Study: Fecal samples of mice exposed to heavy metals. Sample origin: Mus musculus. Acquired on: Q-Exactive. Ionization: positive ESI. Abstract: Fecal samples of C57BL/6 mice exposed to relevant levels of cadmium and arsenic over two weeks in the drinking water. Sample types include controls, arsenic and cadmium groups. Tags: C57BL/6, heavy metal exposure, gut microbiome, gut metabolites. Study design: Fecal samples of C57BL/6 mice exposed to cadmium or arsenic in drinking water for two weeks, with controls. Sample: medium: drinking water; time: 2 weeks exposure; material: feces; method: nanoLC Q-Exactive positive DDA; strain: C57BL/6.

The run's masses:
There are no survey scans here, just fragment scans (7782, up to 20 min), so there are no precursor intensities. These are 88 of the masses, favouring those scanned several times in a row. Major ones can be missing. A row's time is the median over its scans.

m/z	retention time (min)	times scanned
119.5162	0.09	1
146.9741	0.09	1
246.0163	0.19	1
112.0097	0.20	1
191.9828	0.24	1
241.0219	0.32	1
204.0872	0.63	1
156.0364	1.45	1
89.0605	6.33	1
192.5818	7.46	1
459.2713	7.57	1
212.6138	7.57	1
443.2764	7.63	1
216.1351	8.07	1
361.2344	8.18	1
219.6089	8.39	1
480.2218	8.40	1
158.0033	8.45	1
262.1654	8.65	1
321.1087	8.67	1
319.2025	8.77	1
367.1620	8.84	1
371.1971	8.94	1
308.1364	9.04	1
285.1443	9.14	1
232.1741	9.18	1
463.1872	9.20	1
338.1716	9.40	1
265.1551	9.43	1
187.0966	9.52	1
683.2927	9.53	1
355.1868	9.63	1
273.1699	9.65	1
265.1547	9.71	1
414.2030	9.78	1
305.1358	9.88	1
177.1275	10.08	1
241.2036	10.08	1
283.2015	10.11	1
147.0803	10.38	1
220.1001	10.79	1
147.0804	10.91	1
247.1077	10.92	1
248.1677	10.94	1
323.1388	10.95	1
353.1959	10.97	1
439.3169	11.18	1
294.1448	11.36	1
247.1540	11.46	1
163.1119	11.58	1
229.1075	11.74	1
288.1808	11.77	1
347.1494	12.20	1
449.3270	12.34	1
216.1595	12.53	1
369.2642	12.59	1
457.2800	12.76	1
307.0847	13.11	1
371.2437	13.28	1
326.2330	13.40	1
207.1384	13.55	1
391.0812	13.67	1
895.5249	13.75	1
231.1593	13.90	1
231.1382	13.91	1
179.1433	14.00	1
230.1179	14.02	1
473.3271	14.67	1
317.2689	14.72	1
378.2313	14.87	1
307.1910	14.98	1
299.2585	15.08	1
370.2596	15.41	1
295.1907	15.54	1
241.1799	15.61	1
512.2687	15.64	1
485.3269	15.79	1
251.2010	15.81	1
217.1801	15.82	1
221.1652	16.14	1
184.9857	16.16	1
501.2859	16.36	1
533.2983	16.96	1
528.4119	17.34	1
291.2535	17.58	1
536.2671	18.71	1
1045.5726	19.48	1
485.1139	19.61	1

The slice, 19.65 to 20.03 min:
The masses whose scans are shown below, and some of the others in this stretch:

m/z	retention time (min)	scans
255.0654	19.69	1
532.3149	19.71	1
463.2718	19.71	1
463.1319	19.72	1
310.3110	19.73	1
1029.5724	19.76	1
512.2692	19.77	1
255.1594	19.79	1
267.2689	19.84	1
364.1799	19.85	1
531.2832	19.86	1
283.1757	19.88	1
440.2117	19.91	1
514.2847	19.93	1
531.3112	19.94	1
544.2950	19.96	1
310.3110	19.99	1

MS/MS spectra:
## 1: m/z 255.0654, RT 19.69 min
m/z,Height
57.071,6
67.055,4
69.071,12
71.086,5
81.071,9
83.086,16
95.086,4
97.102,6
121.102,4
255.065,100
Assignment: By mass alone: 83.086 C6H11+, 81.071 C6H9+, 71.086 C5H11+, 69.071 C5H9+, 57.071 C4H9+.

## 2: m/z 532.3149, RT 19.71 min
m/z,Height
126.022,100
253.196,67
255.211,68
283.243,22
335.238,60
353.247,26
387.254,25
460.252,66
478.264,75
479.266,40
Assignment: Ion formula probably C27H42N5O6+. This spectrum alone may not be enough to confirm it. (p = 0.62).
Structure candidates for C27H41N5O6 [M+H]+, most likely first: CCC(C)C(NC(=O)CN)C(=O)NC(Cc1ccccc1)C(=O)N1CCCC1C(=O)NC(C(=O)O)C(C)C (in silico), p=10% | none of these, p=90%
Peaks: m/z 253.196 C19H25+ | m/z 255.211 C19H27+ | m/z 283.243 C21H31+ | m/z 335.238 C24H31O+ | m/z 353.247 C22H31N3O+• | m/z 387.254 C24H35O4+ | m/z 479.266 C27H35N4O4+ loss of 2 H2O + NH3

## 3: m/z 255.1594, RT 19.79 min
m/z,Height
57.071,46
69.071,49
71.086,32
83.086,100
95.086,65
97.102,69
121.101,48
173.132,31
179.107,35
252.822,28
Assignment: Ion formula probably C14H23O4+. (p = 0.79).
Structure candidates for C14H22O4 [M+H]+, most likely first: 4-methyl-2-octyl-5-oxo-2H-furan-3-carboxylic acid, CCCCCCCCC1OC(=O)C(C)=C1C(=O)O, p=13% | CC(=O)OC=C(C)C1CCC(C)C1COC(C)=O, p=4% | none of these, p=83%
Peaks: m/z 57.071 C4H9+ | m/z 69.071 C5H9+ | m/z 71.086 C5H11+ | m/z 83.086 C6H11+ | m/z 95.086 C7H11+ | m/z 97.102 C7H13+ | m/z 121.101 C9H13+ | m/z 179.107 C11H15O2+ loss of C3H8O2

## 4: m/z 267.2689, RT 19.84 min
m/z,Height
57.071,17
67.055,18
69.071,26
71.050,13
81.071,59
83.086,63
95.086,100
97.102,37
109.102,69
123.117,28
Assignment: A weak lead: FOH 18:2, C18H34O, [M+H]+. (p = 0.53).
Peaks: m/z 57.071 C4H9+ | m/z 67.055 C5H7+ | m/z 69.071 C5H9+ | m/z 71.050 C4H7O+ | m/z 81.071 C6H9+ | m/z 83.086 C6H11+ | m/z 95.086 C7H11+ | m/z 97.102 C7H13+ | m/z 109.102 C8H13+ | m/z 123.117 C9H15+

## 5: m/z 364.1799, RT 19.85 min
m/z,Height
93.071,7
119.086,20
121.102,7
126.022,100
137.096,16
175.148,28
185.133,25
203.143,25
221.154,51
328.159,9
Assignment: A weak lead: FA 14:2;O2 amide of taurine, C16H29NO6S, [M+H]+. (p = 0.65).
Peaks: m/z 93.071 C7H9+ | m/z 119.086 C9H11+ | m/z 121.102 C9H13+ | m/z 126.022 C2H8NO3S+ | m/z 137.096 C9H13O+ | m/z 175.148 C13H19+ | m/z 185.133 C14H17+ | m/z 203.143 C14H19O+ | m/z 221.154 C14H21O2+ | m/z 328.159 C16H26NO4S+ loss of 2 H2O

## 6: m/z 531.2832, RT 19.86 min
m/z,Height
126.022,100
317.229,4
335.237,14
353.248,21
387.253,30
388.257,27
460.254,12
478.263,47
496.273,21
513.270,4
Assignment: Formula candidates: C25H44N2O8P+, score 0.64. Top candidate: [M+H]+ of C25H43N2O8P.

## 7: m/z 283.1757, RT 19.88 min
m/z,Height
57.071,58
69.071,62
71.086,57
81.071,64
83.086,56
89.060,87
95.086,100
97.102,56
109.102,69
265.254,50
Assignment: C12H27O7+; most likely C12H26O7 as [M+H]+. No structure assigned. (p = 0.76).
Structure candidates for C12H26O7 [M+H]+, most likely first: Hexaethylene glycol, OCCOCCOCCOCCOCCOCCO, p=29% | none of these, p=71%
Peaks: m/z 57.071 C4H9+ | m/z 69.071 C5H9+ | m/z 71.086 C5H11+ | m/z 81.071 C6H9+ | m/z 83.086 C6H11+ | m/z 89.060 C4H9O2+ | m/z 95.086 C7H11+ | m/z 97.102 C7H13+ | m/z 109.102 C8H13+

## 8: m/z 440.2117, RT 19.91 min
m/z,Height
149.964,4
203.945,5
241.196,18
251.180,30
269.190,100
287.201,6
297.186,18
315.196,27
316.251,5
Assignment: Ion formula probably C22H34NO6S+. (p = 0.75).
Peaks: m/z 241.196 C18H25+ | m/z 251.180 C19H23+ | m/z 269.190 C19H25O+ | m/z 287.201 C19H27O2+ | m/z 297.186 C20H25O2+ | m/z 315.196 C20H27O3+

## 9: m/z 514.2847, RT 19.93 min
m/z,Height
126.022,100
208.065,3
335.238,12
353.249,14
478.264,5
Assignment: Ion formula probably C26H44NO7S+. This ion alone may not settle the call. (p = 0.90).
Peaks: m/z 126.022 C2H8NO3S+ | m/z 335.238 C24H31O+ | m/z 353.249 C24H33O2+ | m/z 478.264 C26H40NO5S+ loss of 2 H2O

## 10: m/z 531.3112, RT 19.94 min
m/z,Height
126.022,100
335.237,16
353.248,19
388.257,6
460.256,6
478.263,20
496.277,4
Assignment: C26H47N2O7S+; most likely C26H43NO7S as [M+NH4]+. No structure assigned. (p = 0.96).
Structure candidates for C26H43NO7S [M+NH4]+, most likely first: CC(CCC(=O)NCCS(=O)(=O)O)C1CCC2C3C(=O)C(O)C4CC(O)CCC4(C)C3CCC12C (in silico), p=14% | 7-oxo-taurodeoxycholate, CC(CCC(=O)NCCS(=O)(=O)O)C1CCC2C3C(=O)CC4CC(O)CCC4(C)C3CC(O)C12C, p=14% | none of these, p=72%
Peaks: m/z 126.022 C2H8NO3S+ | m/z 478.263 C26H40NO5S+ loss of 2 H2O + NH3

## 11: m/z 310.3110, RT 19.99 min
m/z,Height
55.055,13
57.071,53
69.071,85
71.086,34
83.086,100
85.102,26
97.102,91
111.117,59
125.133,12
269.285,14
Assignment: The ion is C20H40NO+. (p = 1.00).
Peaks: m/z 55.055 C4H7+ | m/z 57.071 C4H9+ | m/z 69.071 C5H9+ | m/z 71.086 C5H11+ | m/z 83.086 C6H11+ | m/z 85.102 C6H13+ | m/z 97.102 C7H13+ | m/z 111.117 C8H15+ | m/z 125.133 C9H17+ | m/z 269.285 C18H37O+ loss of C2H3N

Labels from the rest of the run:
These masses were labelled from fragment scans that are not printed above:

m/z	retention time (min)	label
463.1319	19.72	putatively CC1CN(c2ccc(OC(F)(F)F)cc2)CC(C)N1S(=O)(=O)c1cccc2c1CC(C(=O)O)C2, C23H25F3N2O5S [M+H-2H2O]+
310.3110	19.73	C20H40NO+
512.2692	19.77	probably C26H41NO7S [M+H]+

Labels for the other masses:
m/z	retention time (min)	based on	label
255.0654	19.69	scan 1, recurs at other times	unassigned (perhaps background, or a peak's tail)
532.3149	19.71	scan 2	tentatively C27H42N5O6+
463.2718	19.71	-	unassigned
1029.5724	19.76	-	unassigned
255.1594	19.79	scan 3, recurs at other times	tentatively C14H23O4+ (perhaps background, or a peak's tail)
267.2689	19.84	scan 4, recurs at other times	tentatively FOH 18:2, C18H34O [M+H]+ (perhaps background, or a peak's tail)
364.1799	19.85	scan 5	tentatively FA 14:2;O2 amide of taurine, C16H29NO6S [M+H]+
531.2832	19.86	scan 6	unassigned
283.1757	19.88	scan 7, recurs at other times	probably C12H26O7 [M+H]+ (perhaps background, or a peak's tail)
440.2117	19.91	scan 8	tentatively C22H34NO6S+
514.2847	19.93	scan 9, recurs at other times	tentatively C26H44NO7S+ (perhaps background, or a peak's tail)
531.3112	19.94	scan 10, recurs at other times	probably C26H43NO7S [M+NH4]+ (perhaps background, or a peak's tail)
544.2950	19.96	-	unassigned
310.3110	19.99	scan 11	C20H40NO+